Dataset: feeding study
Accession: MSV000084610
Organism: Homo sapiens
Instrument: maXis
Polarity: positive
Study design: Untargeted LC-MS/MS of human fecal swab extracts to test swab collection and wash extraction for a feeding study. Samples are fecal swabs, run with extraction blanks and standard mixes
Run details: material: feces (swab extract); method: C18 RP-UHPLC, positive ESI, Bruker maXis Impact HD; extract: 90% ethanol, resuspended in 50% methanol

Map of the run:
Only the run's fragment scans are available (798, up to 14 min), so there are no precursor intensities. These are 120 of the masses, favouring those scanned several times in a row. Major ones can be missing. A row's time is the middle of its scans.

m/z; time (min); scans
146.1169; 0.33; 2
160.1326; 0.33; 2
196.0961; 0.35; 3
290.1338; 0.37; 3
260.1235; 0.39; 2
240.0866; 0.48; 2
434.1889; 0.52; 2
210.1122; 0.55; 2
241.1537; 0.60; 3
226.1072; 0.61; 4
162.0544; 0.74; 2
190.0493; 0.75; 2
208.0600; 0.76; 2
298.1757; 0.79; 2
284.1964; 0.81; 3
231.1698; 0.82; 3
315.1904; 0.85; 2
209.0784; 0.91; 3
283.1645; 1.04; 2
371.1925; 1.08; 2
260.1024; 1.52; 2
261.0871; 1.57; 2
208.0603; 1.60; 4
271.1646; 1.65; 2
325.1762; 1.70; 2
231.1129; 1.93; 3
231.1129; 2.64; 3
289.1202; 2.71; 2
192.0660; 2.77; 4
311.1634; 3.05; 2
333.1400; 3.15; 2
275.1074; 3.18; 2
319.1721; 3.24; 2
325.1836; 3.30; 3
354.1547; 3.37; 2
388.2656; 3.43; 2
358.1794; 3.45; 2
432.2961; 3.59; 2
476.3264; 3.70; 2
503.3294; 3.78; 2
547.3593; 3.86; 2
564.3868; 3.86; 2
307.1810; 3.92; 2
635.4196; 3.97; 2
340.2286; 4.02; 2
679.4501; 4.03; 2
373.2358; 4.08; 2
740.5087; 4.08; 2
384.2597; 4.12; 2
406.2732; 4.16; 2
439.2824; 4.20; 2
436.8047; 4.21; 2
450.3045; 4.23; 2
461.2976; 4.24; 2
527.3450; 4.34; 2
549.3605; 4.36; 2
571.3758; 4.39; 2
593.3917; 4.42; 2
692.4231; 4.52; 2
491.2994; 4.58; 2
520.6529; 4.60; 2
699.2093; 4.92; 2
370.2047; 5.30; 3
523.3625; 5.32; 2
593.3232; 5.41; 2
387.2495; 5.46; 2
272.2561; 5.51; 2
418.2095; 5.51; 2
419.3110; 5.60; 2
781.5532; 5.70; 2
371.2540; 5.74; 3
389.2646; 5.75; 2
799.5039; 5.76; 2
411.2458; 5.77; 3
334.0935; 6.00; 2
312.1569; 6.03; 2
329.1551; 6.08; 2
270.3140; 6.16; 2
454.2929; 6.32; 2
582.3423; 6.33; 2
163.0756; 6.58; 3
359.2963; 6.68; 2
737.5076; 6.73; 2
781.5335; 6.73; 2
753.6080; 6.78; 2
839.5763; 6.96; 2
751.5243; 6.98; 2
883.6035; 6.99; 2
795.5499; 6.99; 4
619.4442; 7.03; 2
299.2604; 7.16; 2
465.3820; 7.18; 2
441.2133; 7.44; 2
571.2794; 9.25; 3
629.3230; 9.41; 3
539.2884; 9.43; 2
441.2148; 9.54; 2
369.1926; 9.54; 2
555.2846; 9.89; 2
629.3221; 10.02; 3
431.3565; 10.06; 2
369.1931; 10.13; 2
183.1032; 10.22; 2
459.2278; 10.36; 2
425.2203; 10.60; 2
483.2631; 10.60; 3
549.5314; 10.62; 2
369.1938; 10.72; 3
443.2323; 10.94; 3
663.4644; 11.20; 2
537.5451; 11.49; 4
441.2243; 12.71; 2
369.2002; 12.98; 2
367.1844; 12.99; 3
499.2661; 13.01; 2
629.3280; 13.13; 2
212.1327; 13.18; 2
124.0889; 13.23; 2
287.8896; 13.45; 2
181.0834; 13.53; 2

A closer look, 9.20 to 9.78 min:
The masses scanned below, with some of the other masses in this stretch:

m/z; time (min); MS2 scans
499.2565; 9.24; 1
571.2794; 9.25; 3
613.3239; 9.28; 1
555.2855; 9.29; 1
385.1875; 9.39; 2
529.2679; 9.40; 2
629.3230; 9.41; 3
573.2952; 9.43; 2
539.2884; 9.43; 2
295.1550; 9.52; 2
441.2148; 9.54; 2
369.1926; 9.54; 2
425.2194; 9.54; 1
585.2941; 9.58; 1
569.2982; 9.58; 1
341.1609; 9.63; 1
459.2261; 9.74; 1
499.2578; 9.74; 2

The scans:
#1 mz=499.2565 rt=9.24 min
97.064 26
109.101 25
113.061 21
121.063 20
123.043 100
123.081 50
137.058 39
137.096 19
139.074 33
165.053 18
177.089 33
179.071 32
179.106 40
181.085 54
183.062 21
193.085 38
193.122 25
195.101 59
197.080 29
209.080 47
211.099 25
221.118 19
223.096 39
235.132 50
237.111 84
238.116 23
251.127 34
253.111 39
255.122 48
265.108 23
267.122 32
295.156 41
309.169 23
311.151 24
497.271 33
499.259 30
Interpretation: Fragments with one fitting formula: 113.061 C6H9O2+. No formula scored well. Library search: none.

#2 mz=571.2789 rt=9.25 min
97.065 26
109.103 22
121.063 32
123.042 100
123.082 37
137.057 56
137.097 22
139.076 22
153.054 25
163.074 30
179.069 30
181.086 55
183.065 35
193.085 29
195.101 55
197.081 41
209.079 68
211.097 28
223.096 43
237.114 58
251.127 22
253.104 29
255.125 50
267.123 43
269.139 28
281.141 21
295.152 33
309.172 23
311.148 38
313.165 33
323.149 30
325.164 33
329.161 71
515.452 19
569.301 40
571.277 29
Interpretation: Fragments with one fitting formula: 109.103 C8H13+. No formula scored well. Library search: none.

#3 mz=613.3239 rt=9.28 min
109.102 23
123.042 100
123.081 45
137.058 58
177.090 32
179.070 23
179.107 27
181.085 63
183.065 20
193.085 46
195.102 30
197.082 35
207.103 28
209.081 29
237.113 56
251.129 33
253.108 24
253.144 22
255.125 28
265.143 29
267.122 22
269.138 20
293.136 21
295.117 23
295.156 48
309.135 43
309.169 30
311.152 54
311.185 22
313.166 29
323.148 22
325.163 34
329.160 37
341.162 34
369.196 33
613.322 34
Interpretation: Fragments with one fitting formula: 109.102 C8H13+. Candidate ion formulas, none certain: C31H49O12+, score 0.20. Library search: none.

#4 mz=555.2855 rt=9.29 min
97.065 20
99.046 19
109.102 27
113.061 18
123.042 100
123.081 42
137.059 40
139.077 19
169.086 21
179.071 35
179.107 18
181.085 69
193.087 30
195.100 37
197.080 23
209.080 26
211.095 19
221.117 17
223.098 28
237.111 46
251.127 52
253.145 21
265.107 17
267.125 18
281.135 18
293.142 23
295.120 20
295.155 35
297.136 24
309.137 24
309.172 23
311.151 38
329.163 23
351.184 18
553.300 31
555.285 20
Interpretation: Fragments with one fitting formula: 113.061 C6H9O2+, 109.102 C8H13+. No formula scored well. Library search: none.

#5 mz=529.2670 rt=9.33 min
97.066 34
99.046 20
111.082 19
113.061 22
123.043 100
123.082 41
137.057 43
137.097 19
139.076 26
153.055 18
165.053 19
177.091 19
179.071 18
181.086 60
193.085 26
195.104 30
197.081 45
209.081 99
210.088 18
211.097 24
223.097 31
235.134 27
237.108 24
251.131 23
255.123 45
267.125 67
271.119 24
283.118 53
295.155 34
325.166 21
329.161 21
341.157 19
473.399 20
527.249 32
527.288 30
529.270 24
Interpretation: Fragments with one fitting formula: 113.061 C6H9O2+, 99.046 C5H7O2+. No formula scored well. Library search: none.

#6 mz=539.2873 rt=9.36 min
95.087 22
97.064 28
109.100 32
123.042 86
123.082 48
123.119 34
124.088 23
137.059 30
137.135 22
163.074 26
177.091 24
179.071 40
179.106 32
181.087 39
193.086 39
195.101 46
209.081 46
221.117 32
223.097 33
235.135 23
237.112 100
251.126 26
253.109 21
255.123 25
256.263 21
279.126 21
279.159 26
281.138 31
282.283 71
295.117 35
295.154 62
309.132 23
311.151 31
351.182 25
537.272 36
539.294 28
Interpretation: Fragments with one fitting formula: 123.119 C9H15+, 95.087 C7H11+. No formula scored well. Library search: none.

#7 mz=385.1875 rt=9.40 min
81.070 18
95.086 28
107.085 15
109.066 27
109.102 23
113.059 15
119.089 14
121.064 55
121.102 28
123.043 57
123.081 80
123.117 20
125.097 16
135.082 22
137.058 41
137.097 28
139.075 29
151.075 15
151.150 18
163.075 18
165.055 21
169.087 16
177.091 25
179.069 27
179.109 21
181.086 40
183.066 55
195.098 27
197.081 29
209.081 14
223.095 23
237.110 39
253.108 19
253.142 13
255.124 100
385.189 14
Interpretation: Fragments with one fitting formula: 123.117 C9H15+, 121.102 C9H13+, 109.102 C8H13+, 95.086 C7H11+, 81.070 C6H9+. Candidate ion formulas, none certain: C19H29O8+, score 0.36; C20H25N4O4+, score 0.36. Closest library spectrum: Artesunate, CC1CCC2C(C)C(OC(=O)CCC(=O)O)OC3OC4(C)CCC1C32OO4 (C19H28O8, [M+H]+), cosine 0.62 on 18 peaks; too weak to name it.

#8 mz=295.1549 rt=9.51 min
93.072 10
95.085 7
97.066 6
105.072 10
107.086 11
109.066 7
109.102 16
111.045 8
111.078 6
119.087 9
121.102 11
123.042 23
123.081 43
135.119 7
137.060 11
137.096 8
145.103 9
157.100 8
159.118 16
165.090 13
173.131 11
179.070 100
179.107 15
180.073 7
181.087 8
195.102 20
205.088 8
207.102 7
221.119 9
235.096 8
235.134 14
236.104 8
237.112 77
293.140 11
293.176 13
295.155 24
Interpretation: Losses from the precursor: C2H4O2 to 235.134. Candidate ion formulas, none certain: C16H23O5+, score 0.67. The first would be C16H22O5 as [M+H]+. Assuming C16H23O5+: fragments: 237.112 C13H17O4+, 235.134 C14H19O3+, 235.096 C13H15O4+, 221.119 C13H17O3+, 207.102 C12H15O3+, 195.102 C11H15O3+, 181.087 C10H13O3+, 179.107 C11H15O2+, 179.070 C10H11O3+, 173.131 C13H17+, 165.090 C10H13O2+, 159.118 C12H15+, 157.100 C12H13+, 145.103 C11H13+, 137.096 C9H13O+, 137.060 C8H9O2+, 123.042 C7H7O2+, 121.102 C9H13+, 119.087 C9H11+, 111.045 C6H7O2+, 109.102 C8H13+, 109.066 C7H9O+, 107.086 C8H11+, 97.066 C6H9O+, 95.085 C7H11+. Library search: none. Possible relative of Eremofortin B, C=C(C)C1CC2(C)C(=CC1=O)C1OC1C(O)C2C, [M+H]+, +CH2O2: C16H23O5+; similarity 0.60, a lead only.

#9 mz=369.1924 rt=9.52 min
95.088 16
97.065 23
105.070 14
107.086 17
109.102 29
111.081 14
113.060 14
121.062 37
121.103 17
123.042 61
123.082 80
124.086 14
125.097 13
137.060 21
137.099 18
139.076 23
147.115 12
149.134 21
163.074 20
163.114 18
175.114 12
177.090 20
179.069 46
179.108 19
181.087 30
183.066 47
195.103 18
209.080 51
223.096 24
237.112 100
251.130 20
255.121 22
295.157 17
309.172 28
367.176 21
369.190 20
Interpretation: Best ion formula, uncertain: C17H30NaO7+. A better scan would help confirm this.
Peaks:
97.065 C6H9O+
105.070 C8H9+
107.086 C8H11+
109.102 C8H13+
111.081 C7H11O+
113.060 C6H9O2+
121.062 C6H10NaO+
123.042 C5H8NaO2+
125.097 C8H13O+
137.060 C8H9O2+
139.076 C8H11O2+
149.134 C11H17+
179.108 C11H15O2+
181.087 C10H13O3+
183.066 C9H11O4+
195.103 C11H15O3+
209.080 C9H14NaO4+ (C8H16O3 lost)
223.096 C10H16NaO4+ (C7H14O3 lost)
237.112 C11H18NaO4+ (C6H12O3 lost)
251.130 C14H19O4+
295.157 C16H23O5+
309.172 C17H25O5+
369.190 C17H30NaO7+ precursor

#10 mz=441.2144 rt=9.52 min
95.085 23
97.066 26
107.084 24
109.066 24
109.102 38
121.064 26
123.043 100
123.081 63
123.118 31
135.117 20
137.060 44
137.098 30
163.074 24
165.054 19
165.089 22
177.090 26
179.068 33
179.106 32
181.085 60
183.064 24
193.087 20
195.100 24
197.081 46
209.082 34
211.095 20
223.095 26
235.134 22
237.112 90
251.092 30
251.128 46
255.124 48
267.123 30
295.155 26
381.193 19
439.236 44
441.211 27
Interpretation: Best ion formula, uncertain: C20H34NaO9+. A better scan would help confirm this.
Peaks:
95.085 C7H11+
97.066 C6H9O+
109.066 C7H9O+
109.102 C8H13+
123.118 C9H15+
135.117 C10H15+
137.060 C8H9O2+
165.054 C9H9O3+
179.068 C8H12NaO3+
179.106 C11H15O2+
193.087 C11H13O3+
197.081 C10H13O4+
209.082 C11H13O4+
235.134 C14H19O3+
251.128 C14H19O4+
255.124 C13H19O5+ (C7H15NaO4 lost)
295.155 C16H23O5+
441.211 C20H34NaO9+ precursor

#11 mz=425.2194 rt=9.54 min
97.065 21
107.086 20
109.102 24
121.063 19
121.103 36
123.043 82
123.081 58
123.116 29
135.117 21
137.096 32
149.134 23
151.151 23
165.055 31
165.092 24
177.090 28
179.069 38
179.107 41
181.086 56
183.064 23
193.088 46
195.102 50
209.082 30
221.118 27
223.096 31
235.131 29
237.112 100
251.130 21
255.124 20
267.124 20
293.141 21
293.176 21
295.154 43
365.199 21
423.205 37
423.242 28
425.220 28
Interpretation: Best ion formula, uncertain: C20H34NaO8+. A better scan would help confirm this.
Peaks:
97.065 C6H9O+
107.086 C8H11+
109.102 C8H13+
121.103 C9H13+
135.117 C10H15+
137.096 C9H13O+
165.055 C9H9O3+
165.092 C10H13O2+
179.107 C11H15O2+
181.086 C10H13O3+
195.102 C11H15O3+
209.082 C11H13O4+
221.118 C13H17O3+
251.130 C14H19O4+
255.124 C13H19O5+ (C7H15NaO3 lost)
267.124 C14H19O5+
293.176 C17H25O4+
365.199 C20H29O6+

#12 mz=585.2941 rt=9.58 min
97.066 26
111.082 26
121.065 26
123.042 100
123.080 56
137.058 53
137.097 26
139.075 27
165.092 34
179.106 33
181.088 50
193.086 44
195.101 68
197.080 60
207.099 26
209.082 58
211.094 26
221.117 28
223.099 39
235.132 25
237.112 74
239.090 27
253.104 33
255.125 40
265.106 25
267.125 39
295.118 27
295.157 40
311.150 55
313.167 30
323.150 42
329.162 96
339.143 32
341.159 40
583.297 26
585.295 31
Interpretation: Fragments with one fitting formula: 137.097 C9H13O+, 97.066 C6H9O+. No formula scored well. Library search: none.

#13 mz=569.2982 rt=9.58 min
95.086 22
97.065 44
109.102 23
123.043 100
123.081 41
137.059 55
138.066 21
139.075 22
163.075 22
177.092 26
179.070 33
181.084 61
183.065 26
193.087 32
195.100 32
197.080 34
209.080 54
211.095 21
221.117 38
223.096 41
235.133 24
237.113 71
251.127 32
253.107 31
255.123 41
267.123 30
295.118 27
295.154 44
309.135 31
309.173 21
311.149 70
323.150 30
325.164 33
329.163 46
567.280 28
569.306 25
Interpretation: Fragments with one fitting formula: 109.102 C8H13+, 95.086 C7H11+. Candidate ion formulas, none certain: C29H45O11+, score 0.14. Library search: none.

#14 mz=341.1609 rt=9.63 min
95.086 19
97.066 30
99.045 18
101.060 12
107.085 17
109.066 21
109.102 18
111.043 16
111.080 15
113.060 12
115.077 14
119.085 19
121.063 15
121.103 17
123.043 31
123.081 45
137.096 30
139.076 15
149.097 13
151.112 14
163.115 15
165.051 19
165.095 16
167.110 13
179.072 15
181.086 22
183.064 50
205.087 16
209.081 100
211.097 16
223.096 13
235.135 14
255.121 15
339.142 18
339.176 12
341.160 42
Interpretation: Best ion formula, uncertain: C17H25O7+. A better scan would help confirm this.
Peaks:
95.086 C7H11+
97.066 C6H9O+
99.045 C5H7O2+
101.060 C5H9O2+
107.085 C8H11+
109.066 C7H9O+
109.102 C8H13+
111.043 C6H7O2+
111.080 C7H11O+
113.060 C6H9O2+
119.085 C9H11+
121.063 C8H9O+
121.103 C9H13+
123.043 C7H7O2+
137.096 C9H13O+
139.076 C8H11O2+
149.097 C10H13O+ (C7H12O6 lost)
151.112 C10H15O+ (C7H10O6 lost)
181.086 C10H13O3+ (C7H12O4 lost)
183.064 C9H11O4+ (C8H14O3 lost)
205.087 C12H13O3+ (C5H12O4 lost)
209.081 C11H13O4+ (C6H12O3 lost)
211.097 C11H15O4+ (C6H10O3 lost)
223.096 C12H15O4+ (C5H10O3 lost)
235.135 C14H19O3+ (C3H6O4 lost)
255.121 C13H19O5+ (C4H6O2 lost)
341.160 C17H25O7+ precursor

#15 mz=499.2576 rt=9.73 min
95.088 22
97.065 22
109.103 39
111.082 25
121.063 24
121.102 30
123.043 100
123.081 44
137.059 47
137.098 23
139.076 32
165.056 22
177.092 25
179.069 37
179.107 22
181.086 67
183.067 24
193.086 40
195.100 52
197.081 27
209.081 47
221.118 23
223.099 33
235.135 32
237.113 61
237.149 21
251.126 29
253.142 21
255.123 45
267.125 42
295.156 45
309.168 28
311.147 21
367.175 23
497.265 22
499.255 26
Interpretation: Fragments with one fitting formula: 137.098 C9H13O+, 121.102 C9H13+, 109.103 C8H13+. No formula scored well. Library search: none.

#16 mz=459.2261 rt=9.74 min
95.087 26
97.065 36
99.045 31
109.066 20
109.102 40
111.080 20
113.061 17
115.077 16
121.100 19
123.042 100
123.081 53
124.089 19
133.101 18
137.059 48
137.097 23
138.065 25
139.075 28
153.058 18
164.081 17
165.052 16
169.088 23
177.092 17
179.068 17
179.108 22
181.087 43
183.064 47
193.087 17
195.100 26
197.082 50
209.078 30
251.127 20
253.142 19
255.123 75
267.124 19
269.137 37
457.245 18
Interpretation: Fragments with one fitting formula: 133.101 C10H13+, 115.077 C6H11O2+, 109.102 C8H13+, 95.087 C7H11+. No formula scored well. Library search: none.

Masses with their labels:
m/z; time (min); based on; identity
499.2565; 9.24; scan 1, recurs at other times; unknown (perhaps background, or a peak's tail)
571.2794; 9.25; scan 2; unknown
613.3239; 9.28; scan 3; unknown
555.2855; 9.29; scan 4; unknown
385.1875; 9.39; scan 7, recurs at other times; unknown (perhaps background, or a peak's tail)
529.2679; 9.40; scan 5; unknown
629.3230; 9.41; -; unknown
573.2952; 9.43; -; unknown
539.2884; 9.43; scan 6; unknown
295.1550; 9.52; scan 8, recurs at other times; unknown (perhaps background, or a peak's tail)
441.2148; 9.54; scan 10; tentatively C20H34NaO9+
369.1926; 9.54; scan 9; tentatively C17H30NaO7+
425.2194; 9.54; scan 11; tentatively C20H34NaO8+
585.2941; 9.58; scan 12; unknown
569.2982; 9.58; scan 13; unknown
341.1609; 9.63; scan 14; tentatively C17H25O7+
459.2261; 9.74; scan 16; unknown
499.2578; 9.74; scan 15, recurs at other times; unknown (perhaps background, or a peak's tail)